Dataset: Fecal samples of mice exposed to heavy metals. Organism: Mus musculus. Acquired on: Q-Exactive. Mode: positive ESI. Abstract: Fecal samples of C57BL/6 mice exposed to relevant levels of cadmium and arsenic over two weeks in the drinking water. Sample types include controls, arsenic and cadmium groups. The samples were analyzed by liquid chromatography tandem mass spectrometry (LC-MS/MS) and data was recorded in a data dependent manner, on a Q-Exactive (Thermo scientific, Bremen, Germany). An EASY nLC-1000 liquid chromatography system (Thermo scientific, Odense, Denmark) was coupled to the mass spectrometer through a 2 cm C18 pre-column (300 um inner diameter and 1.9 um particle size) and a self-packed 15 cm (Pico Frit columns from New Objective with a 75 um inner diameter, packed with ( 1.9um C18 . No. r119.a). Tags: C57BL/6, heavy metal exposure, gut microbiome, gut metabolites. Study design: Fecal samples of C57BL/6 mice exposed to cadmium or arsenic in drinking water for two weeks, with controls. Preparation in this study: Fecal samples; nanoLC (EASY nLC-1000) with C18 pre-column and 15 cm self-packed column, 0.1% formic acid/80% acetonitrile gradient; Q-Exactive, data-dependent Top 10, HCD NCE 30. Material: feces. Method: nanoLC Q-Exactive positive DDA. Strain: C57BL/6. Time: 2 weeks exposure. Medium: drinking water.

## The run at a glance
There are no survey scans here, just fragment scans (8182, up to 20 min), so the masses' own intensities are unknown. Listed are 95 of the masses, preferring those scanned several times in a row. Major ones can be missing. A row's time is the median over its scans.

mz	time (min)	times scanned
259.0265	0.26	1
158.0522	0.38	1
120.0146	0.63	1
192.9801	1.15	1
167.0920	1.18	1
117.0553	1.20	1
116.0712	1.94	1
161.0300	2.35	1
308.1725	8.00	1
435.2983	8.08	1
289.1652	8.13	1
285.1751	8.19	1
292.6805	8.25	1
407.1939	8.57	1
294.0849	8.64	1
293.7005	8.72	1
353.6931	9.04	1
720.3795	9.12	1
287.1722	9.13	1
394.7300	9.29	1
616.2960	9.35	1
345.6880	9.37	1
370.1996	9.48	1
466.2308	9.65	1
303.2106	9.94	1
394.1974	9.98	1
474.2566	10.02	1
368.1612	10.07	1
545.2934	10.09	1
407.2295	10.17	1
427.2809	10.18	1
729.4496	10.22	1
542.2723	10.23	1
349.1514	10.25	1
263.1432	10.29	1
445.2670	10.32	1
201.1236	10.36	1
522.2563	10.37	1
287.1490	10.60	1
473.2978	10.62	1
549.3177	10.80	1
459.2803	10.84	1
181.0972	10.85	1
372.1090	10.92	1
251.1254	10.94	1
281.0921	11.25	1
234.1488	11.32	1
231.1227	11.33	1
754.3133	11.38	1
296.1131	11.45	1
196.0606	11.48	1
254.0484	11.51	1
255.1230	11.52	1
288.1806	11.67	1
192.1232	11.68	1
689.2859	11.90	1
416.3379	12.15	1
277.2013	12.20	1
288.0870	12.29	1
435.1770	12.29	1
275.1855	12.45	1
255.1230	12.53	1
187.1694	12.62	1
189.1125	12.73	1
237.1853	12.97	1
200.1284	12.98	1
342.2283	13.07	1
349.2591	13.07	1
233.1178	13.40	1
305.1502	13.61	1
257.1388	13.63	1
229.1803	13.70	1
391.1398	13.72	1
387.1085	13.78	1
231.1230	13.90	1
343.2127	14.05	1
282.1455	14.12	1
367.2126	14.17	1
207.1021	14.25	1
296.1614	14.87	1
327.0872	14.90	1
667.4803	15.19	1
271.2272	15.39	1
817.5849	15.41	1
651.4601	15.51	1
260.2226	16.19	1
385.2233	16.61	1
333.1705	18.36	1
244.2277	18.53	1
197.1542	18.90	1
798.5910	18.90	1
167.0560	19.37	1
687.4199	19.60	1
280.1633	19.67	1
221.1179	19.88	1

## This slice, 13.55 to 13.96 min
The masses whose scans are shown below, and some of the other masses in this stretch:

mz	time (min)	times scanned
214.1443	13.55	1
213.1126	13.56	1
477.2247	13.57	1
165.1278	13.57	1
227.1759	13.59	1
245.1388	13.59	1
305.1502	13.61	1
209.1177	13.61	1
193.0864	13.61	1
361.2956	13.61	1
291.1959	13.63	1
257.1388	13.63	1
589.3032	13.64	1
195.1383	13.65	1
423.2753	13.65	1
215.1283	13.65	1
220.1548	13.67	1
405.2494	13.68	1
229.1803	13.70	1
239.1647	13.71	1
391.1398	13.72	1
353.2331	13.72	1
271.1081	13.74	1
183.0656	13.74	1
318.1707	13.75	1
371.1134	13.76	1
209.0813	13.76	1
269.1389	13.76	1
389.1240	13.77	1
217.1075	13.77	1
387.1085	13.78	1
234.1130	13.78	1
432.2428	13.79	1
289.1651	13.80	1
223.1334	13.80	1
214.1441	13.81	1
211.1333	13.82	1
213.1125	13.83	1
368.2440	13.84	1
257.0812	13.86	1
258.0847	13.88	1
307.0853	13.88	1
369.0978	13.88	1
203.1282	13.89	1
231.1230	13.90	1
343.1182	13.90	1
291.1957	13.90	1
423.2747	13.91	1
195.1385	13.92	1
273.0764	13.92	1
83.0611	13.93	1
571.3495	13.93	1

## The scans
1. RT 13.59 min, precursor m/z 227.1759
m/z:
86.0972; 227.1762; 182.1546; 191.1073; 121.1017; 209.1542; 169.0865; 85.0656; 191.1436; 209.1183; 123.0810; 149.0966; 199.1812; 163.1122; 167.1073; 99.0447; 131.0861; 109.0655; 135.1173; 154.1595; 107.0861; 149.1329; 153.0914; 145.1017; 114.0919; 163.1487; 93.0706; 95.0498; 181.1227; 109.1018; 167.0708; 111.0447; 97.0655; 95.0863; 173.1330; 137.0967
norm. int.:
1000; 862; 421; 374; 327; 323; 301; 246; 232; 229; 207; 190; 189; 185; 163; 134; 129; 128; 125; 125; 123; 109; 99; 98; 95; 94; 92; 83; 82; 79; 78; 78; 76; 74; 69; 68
Best ion formula, uncertain: C12H23N2O2+.
Annotated peaks: 227.1762 C12H23N2O2+ (precursor); 199.1812 C11H23N2O+ (CO lost); 182.1546 C11H20NO+ (CH3NO lost); 181.1227 C11H17O2+ (CH6N2 lost); 167.1073 C10H15O2+ (C2H8N2 lost); 163.1122 C11H15O+; 154.1595 C10H20N+ (C2H3NO2 lost); 153.0914 C9H13O2+ (C3H10N2 lost); 149.1329 C11H17+ (CH6N2O2 lost); 149.0966 C10H13O+; 145.1017 C11H13+; 137.0967 C9H13O+ (C3H10N2O lost); 135.1173 C10H15+ (C2H8N2O2 lost); 131.0861 C10H11+; 123.0810 C8H11O+; 121.1017 C9H13+; 114.0919 C6H12NO+; 111.0447 C6H7O2+; 109.1018 C8H13+; 109.0655 C7H9O+; 107.0861 C8H11+; 99.0447 C5H7O2+; 97.0655 C6H9O+; 95.0863 C7H11+; 95.0498 C6H7O+; 93.0706 C7H9+; 86.0972 C5H12N+; 85.0656 C5H9O+
Structure candidates for C12H22N2O2 [M+H]+, most likely first: Cyclo-(Leu-Ile), CCC(C)C1N=C(O)C(CC(C)C)N=C1O: 14%; Cyclo(L-leucyl-leucyl), CC(C)CC1NC(=O)C(CC(C)C)NC1=O: 10%; none of these: 76%

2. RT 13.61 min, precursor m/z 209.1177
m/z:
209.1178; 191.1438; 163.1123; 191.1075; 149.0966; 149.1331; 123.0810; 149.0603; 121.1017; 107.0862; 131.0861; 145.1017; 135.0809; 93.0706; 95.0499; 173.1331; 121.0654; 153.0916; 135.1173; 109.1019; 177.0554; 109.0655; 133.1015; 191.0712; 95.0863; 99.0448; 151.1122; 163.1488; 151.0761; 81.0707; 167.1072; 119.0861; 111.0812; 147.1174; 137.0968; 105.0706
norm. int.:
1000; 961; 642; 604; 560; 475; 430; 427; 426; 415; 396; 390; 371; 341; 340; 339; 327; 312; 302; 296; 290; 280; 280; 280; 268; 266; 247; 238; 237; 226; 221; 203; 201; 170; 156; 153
C12H17O3+; most likely C12H16O3 as [M+H]+. No structure assigned.
Annotated peaks: 209.1178 C12H17O3+ (precursor); 191.1075 C12H15O2+ (H2O lost); 167.1072 C10H15O2+ (C2H2O lost); 163.1123 C11H15O+ (CH2O2 lost); 153.0916 C9H13O2+ (C3H4O lost); 151.1122 C10H15O+ (C2H2O2 lost); 151.0761 C9H11O2+ (C3H6O lost); 149.0966 C10H13O+ (C2H4O2 lost); 149.0603 C9H9O2+ (C3H8O lost); 147.1174 C11H15+ (CH2O3 lost); 145.1017 C11H13+ (CH2O2 + H2O lost); 137.0968 C9H13O+ (C3H4O2 lost); 135.1173 C10H15+ (C2H2O3 lost); 135.0809 C9H11O+ (C3H6O2 lost); 133.1015 C10H13+ (C2H4O3 lost); 131.0861 C10H11+ (C2H6O3 lost); 123.0810 C8H11O+ (C4H6O2 lost); 121.1017 C9H13+ (C3H4O3 lost); 121.0654 C8H9O+ (C4H8O2 lost); 119.0861 C9H11+ (C3H6O3 lost); 111.0812 C7H11O+ (C5H6O2 lost); 109.1019 C8H13+; 109.0655 C7H9O+; 107.0862 C8H11+; 105.0706 C8H9+; 99.0448 C5H7O2+; 95.0863 C7H11+; 95.0499 C6H7O+; 93.0706 C7H9+; 81.0707 C6H9+

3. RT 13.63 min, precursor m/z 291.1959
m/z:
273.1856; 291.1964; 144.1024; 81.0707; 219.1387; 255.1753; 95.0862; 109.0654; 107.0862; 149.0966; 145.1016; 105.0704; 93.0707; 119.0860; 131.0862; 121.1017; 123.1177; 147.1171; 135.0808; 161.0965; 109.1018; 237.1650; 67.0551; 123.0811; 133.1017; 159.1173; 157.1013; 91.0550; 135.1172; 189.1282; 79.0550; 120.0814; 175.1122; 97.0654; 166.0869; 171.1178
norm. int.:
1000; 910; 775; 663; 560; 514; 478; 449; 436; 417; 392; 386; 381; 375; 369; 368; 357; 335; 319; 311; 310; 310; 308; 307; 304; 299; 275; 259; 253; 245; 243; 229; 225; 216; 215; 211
Precursor loses H2O to 273.1856, 2 H2O to 255.1753, 3 H2O to 237.1650. Low-mass fragments fit 171.1178 C13H15+, 159.1173 C12H15+, 157.1013 C12H13+, 147.1171 C11H15+, 145.1016 C11H13+, 135.1172 C10H15+, 133.1017 C10H13+, 131.0862 C10H11+, 123.1177 C9H15+, 123.0811 C8H11O+, 121.1017 C9H13+, 119.0860 C9H11+, 109.1018 C8H13+, 109.0654 C7H9O+, 107.0862 C8H11+, 105.0704 C8H9+, 97.0654 C6H9O+, 95.0862 C7H11+, 93.0707 C7H9+, 91.0550 C7H7+, 81.0707 C6H9+, 79.0550 C6H7+, 67.0551 C5H7+. Possible markers: 91.0550 (benzyl or tropylium).

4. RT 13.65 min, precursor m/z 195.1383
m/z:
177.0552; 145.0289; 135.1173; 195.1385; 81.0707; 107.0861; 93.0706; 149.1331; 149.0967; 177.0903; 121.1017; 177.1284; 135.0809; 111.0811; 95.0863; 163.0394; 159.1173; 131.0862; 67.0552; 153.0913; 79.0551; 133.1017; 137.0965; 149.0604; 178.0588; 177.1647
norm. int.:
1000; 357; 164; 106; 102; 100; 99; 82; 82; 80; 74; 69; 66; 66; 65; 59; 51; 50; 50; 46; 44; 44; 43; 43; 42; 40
Composition C12H19O2+; not identified further. Much of the strong signal is not assigned to this ion.

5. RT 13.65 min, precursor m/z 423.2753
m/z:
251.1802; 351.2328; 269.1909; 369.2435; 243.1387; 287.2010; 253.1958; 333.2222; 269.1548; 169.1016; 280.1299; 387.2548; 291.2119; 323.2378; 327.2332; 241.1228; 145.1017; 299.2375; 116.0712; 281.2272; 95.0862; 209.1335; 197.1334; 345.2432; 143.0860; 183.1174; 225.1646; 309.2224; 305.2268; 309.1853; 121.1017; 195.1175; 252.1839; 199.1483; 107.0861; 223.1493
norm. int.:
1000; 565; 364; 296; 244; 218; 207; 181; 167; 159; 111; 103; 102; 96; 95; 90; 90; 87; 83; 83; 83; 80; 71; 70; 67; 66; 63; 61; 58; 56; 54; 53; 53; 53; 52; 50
C24H39O6+; most likely C24H38O6 as [M+H]+. No structure assigned. Much of the strong signal is not assigned to this ion.

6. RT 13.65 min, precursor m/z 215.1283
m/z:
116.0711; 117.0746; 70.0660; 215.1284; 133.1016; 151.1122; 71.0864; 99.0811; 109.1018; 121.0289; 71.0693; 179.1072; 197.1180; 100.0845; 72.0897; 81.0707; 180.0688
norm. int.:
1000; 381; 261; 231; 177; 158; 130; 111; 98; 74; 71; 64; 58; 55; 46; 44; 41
Precursor loses CH2O2 + H2O to 151.1122. Low-mass fragments fit 109.1018 C8H13+, 99.0811 C6H11O+, 71.0864 C5H11+, 70.0660 C4H8N+. Possible markers: 70.0660 (proline immonium).

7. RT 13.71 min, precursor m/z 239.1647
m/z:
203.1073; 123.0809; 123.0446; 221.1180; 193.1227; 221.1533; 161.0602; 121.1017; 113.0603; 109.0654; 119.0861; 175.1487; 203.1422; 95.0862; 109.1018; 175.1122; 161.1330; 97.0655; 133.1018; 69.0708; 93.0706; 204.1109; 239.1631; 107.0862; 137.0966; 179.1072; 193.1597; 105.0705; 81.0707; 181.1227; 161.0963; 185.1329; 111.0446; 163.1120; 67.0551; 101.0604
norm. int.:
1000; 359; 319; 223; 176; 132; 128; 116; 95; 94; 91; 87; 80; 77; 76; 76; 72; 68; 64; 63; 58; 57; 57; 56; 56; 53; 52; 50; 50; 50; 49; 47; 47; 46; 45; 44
Composition C14H23O3+; not identified further. Much of the strong signal is not assigned to this ion.

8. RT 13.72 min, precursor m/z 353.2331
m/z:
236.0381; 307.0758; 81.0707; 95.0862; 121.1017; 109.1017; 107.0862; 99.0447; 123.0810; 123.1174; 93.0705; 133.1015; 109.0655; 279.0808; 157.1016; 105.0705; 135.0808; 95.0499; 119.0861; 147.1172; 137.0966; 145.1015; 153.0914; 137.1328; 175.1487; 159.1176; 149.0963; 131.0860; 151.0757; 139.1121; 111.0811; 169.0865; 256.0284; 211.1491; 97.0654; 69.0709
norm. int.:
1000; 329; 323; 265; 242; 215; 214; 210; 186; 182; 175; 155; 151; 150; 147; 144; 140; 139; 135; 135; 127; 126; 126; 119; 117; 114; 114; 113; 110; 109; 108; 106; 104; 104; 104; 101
C20H33O5+; most likely C20H32O5 as [M+H]+. No structure assigned.
Annotated peaks: 175.1487 C13H19+; 169.0865 C9H13O3+; 159.1176 C12H15+; 157.1016 C12H13+; 153.0914 C9H13O2+; 151.0757 C9H11O2+; 149.0963 C10H13O+; 147.1172 C11H15+; 145.1015 C11H13+; 139.1121 C9H15O+; 137.1328 C10H17+; 137.0966 C9H13O+; 135.0808 C9H11O+; 133.1015 C10H13+; 131.0860 C10H11+; 123.1174 C9H15+; 123.0810 C8H11O+; 121.1017 C9H13+; 119.0861 C9H11+; 111.0811 C7H11O+; 109.1017 C8H13+; 109.0655 C7H9O+; 107.0862 C8H11+; 105.0705 C8H9+; 99.0447 C5H7O2+; 97.0654 C6H9O+; 95.0862 C7H11+; 95.0499 C6H7O+; 93.0705 C7H9+; 81.0707 C6H9+; 69.0709 C5H9+

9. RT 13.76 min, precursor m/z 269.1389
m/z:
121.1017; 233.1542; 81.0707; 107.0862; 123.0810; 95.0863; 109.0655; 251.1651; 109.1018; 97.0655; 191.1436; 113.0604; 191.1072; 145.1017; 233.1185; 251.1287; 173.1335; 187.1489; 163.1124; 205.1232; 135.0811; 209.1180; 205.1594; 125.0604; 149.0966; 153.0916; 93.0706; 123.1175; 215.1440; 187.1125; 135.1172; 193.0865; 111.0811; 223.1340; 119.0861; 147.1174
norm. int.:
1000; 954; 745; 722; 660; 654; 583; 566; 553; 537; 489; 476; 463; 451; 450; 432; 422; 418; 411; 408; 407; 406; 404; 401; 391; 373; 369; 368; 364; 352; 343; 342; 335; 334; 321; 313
C14H21O5+; most likely C14H20O5 as [M+H]+. No structure assigned. This scan alone may not settle the call.
Annotated peaks: 251.1287 C14H19O4+ (H2O lost); 233.1185 C14H17O3+ (2 H2O lost); 223.1340 C13H19O3+ (CH2O2 lost); 209.1180 C12H17O3+ (C2H4O2 lost); 205.1232 C13H17O2+ (CH2O2 + H2O lost); 193.0865 C11H13O3+ (C3H8O2 lost); 191.1436 C13H19O+ (CH2O4 lost); 191.1072 C12H15O2+ (C2H6O3 lost); 187.1125 C13H15O+; 173.1335 C13H17+ (CH4O5 lost); 163.1124 C11H15O+; 153.0916 C9H13O2+; 149.0966 C10H13O+; 147.1174 C11H15+; 145.1017 C11H13+; 135.1172 C10H15+; 135.0811 C9H11O+; 125.0604 C7H9O2+; 123.1175 C9H15+; 123.0810 C8H11O+; 121.1017 C9H13+; 119.0861 C9H11+; 113.0604 C6H9O2+; 111.0811 C7H11O+; 109.1018 C8H13+; 109.0655 C7H9O+; 107.0862 C8H11+; 97.0655 C6H9O+; 95.0863 C7H11+; 93.0706 C7H9+; 81.0707 C6H9+

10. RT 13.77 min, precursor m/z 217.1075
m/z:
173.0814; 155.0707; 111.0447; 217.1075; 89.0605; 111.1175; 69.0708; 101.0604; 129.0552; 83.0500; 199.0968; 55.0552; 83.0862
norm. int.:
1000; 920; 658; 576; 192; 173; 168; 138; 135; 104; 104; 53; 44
[M+H]+ of C10H16O5; best candidate, uncertain: Lactone G (AA-DEG), O=C1CCCCC(=O)OCCOCCO1.
Annotated peaks: 217.1075 C10H17O5+ (precursor); 199.0968 C10H15O4+ (H2O lost); 173.0814 C8H13O4+ (C2H4O lost); 155.0707 C8H11O3+ (C2H6O2 lost); 129.0552 C6H9O3+ (C4H8O2 lost); 111.1175 C8H15+; 111.0447 C6H7O2+; 101.0604 C5H9O2+; 89.0605 C4H9O2+; 83.0862 C6H11+; 83.0500 C5H7O+; 69.0708 C5H9+; 55.0552 C4H7+
Structure candidates for C10H16O5 [M+H]+, most likely first: Lactone G (AA-DEG), O=C1CCCCC(=O)OCCOCCO1: 60%; none of these: 40%

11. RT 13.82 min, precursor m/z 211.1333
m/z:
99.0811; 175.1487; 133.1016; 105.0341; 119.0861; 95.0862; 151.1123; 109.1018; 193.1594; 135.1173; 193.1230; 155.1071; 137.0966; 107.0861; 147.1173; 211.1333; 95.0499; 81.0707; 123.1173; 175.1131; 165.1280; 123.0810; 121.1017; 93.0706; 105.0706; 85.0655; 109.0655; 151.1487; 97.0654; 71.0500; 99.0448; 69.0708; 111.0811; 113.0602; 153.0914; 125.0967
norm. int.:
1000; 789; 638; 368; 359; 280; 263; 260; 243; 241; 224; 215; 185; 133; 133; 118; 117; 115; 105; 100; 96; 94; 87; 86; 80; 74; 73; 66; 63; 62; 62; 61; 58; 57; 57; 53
C12H19O3+; most likely C12H18O3 as [M+H]+. No structure assigned.
Annotated peaks: 211.1333 C12H19O3+ (precursor); 193.1230 C12H17O2+ (H2O lost); 175.1131 C12H15O+ (2 H2O lost); 165.1280 C11H17O+ (CH2O2 lost); 155.1071 C9H15O2+ (C3H4O lost); 153.0914 C9H13O2+ (C3H6O lost); 151.1123 C10H15O+ (C2H4O2 lost); 147.1173 C11H15+ (CH2O2 + H2O lost); 137.0966 C9H13O+ (C3H6O2 lost); 135.1173 C10H15+ (C2H4O3 lost); 133.1016 C10H13+ (C2H6O3 lost); 125.0967 C8H13O+ (C4H6O2 lost); 123.1173 C9H15+ (C3H4O3 lost); 123.0810 C8H11O+ (C4H8O2 lost); 121.1017 C9H13+ (C3H6O3 lost); 119.0861 C9H11+ (C3H8O3 lost); 113.0602 C6H9O2+ (C6H10O lost); 111.0811 C7H11O+; 109.1018 C8H13+; 109.0655 C7H9O+; 107.0861 C8H11+; 105.0706 C8H9+; 105.0341 C7H5O+; 99.0811 C6H11O+; 99.0448 C5H7O2+; 97.0654 C6H9O+; 95.0862 C7H11+; 95.0499 C6H7O+; 93.0706 C7H9+; 85.0655 C5H9O+; 81.0707 C6H9+; 71.0500 C4H7O+; 69.0708 C5H9+

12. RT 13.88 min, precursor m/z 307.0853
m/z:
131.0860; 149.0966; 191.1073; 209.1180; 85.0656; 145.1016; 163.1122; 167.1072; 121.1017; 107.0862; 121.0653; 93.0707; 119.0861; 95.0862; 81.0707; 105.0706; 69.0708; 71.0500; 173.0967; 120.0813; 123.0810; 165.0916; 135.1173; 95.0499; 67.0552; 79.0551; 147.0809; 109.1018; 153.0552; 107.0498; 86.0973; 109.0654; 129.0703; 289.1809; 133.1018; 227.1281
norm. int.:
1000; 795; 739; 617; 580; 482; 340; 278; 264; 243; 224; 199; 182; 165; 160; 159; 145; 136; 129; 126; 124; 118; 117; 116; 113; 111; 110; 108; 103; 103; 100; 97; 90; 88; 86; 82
Tentative formulas, best first: C12H19O7S+, score 0.48; C15H16ClN2O3+, score 0.10. Low-mass fragments fit 145.1016 C11H13+, 135.1173 C10H15+, 133.1018 C10H13+, 131.0860 C10H11+, 129.0703 C10H9+, 123.0810 C8H11O+, 121.1017 C9H13+, 121.0653 C8H9O+, 120.0813 C8H10N+, 119.0861 C9H11+, 109.1018 C8H13+, 109.0654 C7H9O+, 107.0862 C8H11+, 107.0498 C7H7O+, 105.0706 C8H9+, 95.0862 C7H11+, 95.0499 C6H7O+, 93.0707 C7H9+, 86.0973 C5H12N+, 85.0656 C5H9O+, 81.0707 C6H9+, 79.0551 C6H7+, 71.0500 C4H7O+, 69.0708 C5H9+, 67.0552 C5H7+.

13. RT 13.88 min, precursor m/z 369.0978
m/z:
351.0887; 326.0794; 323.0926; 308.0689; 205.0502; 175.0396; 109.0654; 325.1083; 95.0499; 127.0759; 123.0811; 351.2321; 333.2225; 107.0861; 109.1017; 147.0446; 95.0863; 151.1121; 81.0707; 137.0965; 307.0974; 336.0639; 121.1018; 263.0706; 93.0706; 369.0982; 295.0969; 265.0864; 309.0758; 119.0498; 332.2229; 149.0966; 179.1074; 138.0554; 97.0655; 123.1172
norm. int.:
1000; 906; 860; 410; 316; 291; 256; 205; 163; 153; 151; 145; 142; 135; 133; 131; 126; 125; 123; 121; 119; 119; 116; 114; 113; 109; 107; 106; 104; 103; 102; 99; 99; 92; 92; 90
Composition C20H17O7+; not identified further.
Annotated peaks: 369.0982 C20H17O7+ (precursor); 351.0887 C20H15O6+ (H2O lost); 336.0639 C19H12O6+•; 326.0794 C18H14O6+•; 325.1083 C19H17O5+ (CO2 lost); 323.0926 C19H15O5+ (CH2O2 lost); 308.0689 C18H12O5+•; 307.0974 C19H15O4+ (CH2O3 lost); 295.0969 C18H15O4+ (C2H2O3 lost); 265.0864 C17H13O3+; 263.0706 C17H11O3+; 205.0502 C11H9O4+; 175.0396 C10H7O3+; 147.0446 C9H7O2+; 123.0811 C8H11O+; 119.0498 C8H7O+; 109.0654 C7H9O+; 107.0861 C8H11+; 97.0655 C6H9O+; 95.0499 C6H7O+; 93.0706 C7H9+; 81.0707 C6H9+

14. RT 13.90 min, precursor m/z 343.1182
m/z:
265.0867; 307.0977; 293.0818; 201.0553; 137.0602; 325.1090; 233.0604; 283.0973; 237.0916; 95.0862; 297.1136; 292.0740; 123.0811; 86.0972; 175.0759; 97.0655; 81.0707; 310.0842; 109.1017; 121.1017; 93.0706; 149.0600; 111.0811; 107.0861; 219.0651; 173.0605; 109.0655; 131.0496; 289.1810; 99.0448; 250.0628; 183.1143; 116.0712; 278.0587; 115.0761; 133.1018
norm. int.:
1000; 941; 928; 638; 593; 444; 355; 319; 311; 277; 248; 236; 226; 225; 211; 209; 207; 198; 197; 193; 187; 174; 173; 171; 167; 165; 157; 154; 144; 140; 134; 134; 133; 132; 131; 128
Level 4: C19H19O6+.
Annotated peaks: 325.1090 C19H17O5+ (H2O lost); 310.0842 C18H14O5+•; 307.0977 C19H15O4+ (2 H2O lost); 297.1136 C18H17O4+ (CH2O2 lost); 293.0818 C18H13O4+; 292.0740 C18H12O4+•; 283.0973 C17H15O4+ (C2H4O2 lost); 278.0587 C17H10O4+•; 265.0867 C17H13O3+ (C2H6O3 lost); 250.0628 C16H10O3+•; 237.0916 C16H13O2+; 233.0604 C16H9O2+; 201.0553 C12H9O3+; 175.0759 C11H11O2+; 173.0605 C11H9O2+; 149.0600 C9H9O2+; 137.0602 C8H9O2+; 133.1018 C10H13+; 131.0496 C9H7O+; 123.0811 C8H11O+; 121.1017 C9H13+; 115.0761 C6H11O2+; 111.0811 C7H11O+; 109.1017 C8H13+; 109.0655 C7H9O+; 107.0861 C8H11+; 99.0448 C5H7O2+; 97.0655 C6H9O+; 95.0862 C7H11+; 93.0706 C7H9+; 81.0707 C6H9+

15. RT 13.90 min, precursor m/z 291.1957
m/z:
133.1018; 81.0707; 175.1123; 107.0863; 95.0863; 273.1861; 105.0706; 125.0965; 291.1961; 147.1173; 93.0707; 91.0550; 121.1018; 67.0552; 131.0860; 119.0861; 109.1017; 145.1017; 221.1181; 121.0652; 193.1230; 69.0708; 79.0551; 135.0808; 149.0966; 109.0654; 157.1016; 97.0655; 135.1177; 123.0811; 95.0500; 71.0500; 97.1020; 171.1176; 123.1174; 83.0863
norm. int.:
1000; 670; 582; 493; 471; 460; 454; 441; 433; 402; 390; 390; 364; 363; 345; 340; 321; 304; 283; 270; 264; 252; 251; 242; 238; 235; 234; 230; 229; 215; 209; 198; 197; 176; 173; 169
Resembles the [M+H-H2O]+ spectrum of FA 18:4;O (m/z 275.2006); the precursor differs by +O. Ion formula C18H27O3+. Probably an extra oxygen (hydroxylated or oxidized form); the site is not known. The link is tentative.
Annotated peaks: 291.1961 C18H27O3+ (precursor); 273.1861 C18H25O2+ (H2O lost); 175.1123 C12H15O+; 171.1176 C13H15+; 157.1016 C12H13+; 149.0966 C10H13O+; 147.1173 C11H15+; 145.1017 C11H13+; 135.1177 C10H15+; 135.0808 C9H11O+; 133.1018 C10H13+; 131.0860 C10H11+; 125.0965 C8H13O+; 123.1174 C9H15+; 123.0811 C8H11O+; 121.1018 C9H13+; 121.0652 C8H9O+; 119.0861 C9H11+; 109.1017 C8H13+; 109.0654 C7H9O+; 107.0863 C8H11+; 105.0706 C8H9+; 97.1020 C7H13+; 97.0655 C6H9O+; 95.0863 C7H11+; 95.0500 C6H7O+; 93.0707 C7H9+; 91.0550 C7H7+; 83.0863 C6H11+; 81.0707 C6H9+; 79.0551 C6H7+; 71.0500 C4H7O+; 69.0708 C5H9+; 67.0552 C5H7+

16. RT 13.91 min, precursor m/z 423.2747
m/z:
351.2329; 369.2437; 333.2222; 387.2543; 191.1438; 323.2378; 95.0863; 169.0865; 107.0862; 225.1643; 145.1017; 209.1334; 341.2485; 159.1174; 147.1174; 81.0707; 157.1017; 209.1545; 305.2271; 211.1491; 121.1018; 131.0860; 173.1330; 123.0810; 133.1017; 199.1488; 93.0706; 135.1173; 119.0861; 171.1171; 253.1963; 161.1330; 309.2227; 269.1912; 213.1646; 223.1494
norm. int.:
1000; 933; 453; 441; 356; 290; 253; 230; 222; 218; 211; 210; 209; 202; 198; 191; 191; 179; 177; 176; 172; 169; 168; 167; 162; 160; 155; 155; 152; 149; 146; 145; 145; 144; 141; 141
Level 3: related to the [M+H]+ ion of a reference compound, CC(CCC(=O)O)C1CCC2C3C(=O)C(O)C4CC(O)CCC4(C)C3CCC12C, with +O (+15.9949 Da). Likely C24H38O6, observed as [M+H]+. The link is tentative.
Annotated peaks: 387.2543 C24H35O4+ (2 H2O lost); 369.2437 C24H33O3+ (3 H2O lost); 351.2329 C24H31O2+; 341.2485 C23H33O2+; 333.2222 C24H29O+; 323.2378 C23H31O+; 309.2227 C22H29O+; 225.1643 C17H21+; 211.1491 C16H19+; 199.1488 C15H19+; 173.1330 C13H17+; 171.1171 C13H15+; 161.1330 C12H17+; 159.1174 C12H15+; 157.1017 C12H13+; 147.1174 C11H15+; 145.1017 C11H13+; 135.1173 C10H15+; 133.1017 C10H13+; 131.0860 C10H11+; 123.0810 C8H11O+; 121.1018 C9H13+; 119.0861 C9H11+; 107.0862 C8H11+; 95.0863 C7H11+; 93.0706 C7H9+; 81.0707 C6H9+

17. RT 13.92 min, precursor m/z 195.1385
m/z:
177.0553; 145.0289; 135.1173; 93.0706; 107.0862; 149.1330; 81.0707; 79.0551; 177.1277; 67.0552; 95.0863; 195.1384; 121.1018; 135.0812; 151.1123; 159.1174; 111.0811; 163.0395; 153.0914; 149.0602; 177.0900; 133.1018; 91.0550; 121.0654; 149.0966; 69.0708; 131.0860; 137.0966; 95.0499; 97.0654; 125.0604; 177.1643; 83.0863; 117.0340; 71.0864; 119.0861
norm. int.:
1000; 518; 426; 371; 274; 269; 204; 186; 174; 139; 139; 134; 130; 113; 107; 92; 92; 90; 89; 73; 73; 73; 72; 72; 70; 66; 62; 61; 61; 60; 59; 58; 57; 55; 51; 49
Composition C12H19O2+; not identified further.
Annotated peaks: 195.1384 C12H19O2+ (precursor); 177.1277 C12H17O+ (H2O lost); 159.1174 C12H15+ (2 H2O lost); 153.0914 C9H13O2+ (C3H6 lost); 151.1123 C10H15O+ (C2H4O lost); 149.1330 C11H17+ (CH2O2 lost); 149.0966 C10H13O+ (C2H6O lost); 137.0966 C9H13O+ (C3H6O lost); 135.1173 C10H15+ (C2H4O2 lost); 135.0812 C9H11O+ (C3H8O lost); 133.1018 C10H13+ (C2H6O2 lost); 131.0860 C10H11+; 125.0604 C7H9O2+ (C5H10 lost); 121.1018 C9H13+ (C3H6O2 lost); 121.0654 C8H9O+ (C4H10O lost); 119.0861 C9H11+ (C3H8O2 lost); 111.0811 C7H11O+ (C5H8O lost); 107.0862 C8H11+ (C4H8O2 lost); 97.0654 C6H9O+ (C6H10O lost); 95.0863 C7H11+; 95.0499 C6H7O+; 93.0706 C7H9+; 91.0550 C7H7+; 83.0863 C6H11+; 81.0707 C6H9+; 79.0551 C6H7+; 71.0864 C5H11+; 69.0708 C5H9+; 67.0552 C5H7+

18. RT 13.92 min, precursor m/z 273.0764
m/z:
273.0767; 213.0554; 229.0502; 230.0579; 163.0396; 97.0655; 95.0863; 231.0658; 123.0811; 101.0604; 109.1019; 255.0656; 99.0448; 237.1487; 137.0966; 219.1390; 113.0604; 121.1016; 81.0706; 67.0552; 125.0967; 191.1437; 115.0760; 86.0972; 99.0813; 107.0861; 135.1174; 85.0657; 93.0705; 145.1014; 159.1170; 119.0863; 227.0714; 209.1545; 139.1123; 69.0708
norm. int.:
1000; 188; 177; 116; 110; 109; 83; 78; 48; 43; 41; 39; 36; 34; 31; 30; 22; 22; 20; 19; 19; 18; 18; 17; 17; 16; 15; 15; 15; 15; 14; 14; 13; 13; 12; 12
Composition C15H13O5+; not identified further.
Annotated peaks: 273.0767 C15H13O5+ (precursor); 255.0656 C15H11O4+ (H2O lost); 231.0658 C13H11O4+ (C2H2O lost); 230.0579 C13H10O4+•; 229.0502 C13H9O4+ (C2H4O lost); 227.0714 C14H11O3+ (CH2O2 lost); 213.0554 C13H9O3+ (C2H4O2 lost); 163.0396 C9H7O3+; 99.0448 C5H7O2+; 93.0705 C7H9+; 67.0552 C5H7+

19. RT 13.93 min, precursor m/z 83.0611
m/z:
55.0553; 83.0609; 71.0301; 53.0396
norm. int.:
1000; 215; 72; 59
C4H7N2+; most likely C4H6N2 as [M+H]+. No structure assigned.

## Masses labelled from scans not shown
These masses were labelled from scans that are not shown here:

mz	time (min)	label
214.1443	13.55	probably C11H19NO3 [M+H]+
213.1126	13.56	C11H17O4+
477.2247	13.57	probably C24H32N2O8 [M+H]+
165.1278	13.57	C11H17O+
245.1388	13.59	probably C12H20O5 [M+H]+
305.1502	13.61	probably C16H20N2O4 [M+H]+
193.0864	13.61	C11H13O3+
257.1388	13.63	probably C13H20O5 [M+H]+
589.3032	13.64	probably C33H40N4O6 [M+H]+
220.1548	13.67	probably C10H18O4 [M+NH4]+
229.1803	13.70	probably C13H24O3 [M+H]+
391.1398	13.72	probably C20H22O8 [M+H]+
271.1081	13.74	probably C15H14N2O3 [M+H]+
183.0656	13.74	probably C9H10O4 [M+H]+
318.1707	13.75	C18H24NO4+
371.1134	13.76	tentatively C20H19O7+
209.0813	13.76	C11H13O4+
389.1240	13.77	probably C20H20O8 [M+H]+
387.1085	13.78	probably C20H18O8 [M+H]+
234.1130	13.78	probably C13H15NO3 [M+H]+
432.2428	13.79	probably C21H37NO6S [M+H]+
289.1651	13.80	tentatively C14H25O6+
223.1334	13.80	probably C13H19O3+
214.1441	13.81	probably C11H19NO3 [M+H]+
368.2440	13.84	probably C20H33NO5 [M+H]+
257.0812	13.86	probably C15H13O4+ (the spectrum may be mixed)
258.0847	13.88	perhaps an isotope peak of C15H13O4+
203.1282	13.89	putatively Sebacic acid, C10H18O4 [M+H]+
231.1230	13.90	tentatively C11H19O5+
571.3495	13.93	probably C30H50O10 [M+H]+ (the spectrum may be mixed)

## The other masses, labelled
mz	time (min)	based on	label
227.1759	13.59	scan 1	tentatively C12H23N2O2+
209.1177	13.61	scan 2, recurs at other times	probably C12H16O3 [M+H]+ (perhaps background, or a peak's tail)
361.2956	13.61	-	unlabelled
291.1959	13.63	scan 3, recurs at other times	unlabelled (perhaps background, or a peak's tail)
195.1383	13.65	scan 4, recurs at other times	probably C12H19O2+ (the spectrum may be mixed) (perhaps background, or a peak's tail)
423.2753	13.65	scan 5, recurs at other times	probably C24H38O6 [M+H]+ (the spectrum may be mixed) (perhaps background, or a peak's tail)
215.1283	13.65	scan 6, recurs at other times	unlabelled (perhaps background, or a peak's tail)
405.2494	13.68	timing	probably [2M+H]+ of the molecule that gives 220.1548 (C10H18O4)
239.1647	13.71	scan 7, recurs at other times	probably C14H23O3+ (the spectrum may be mixed) (perhaps background, or a peak's tail)
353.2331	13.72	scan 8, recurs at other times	probably C20H32O5 [M+H]+ (perhaps background, or a peak's tail)
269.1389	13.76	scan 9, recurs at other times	probably C14H20O5 [M+H]+ (perhaps background, or a peak's tail)
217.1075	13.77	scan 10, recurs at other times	tentatively Lactone G (AA-DEG), C10H16O5 [M+H]+, usually a lab contaminant (perhaps background, or a peak's tail)
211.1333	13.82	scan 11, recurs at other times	probably C12H18O3 [M+H]+ (perhaps background, or a peak's tail)
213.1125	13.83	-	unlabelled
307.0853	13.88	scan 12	unlabelled
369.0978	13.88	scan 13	C20H17O7+
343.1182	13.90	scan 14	C19H19O6+
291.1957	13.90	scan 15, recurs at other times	C18H27O3+ (perhaps background, or a peak's tail)
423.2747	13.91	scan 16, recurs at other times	probably C24H38O6 [M+H]+ (perhaps background, or a peak's tail)
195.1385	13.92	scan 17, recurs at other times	C12H19O2+ (perhaps background, or a peak's tail)
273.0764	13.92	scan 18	C15H13O5+
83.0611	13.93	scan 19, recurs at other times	probably C4H6N2 [M+H]+ (perhaps background, or a peak's tail)

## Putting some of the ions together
- At 13.67 min, 2 masses probably come from one molecule, C10H18O4: 220.1548 [M+NH4]+ and 405.2494 [2M+H]+.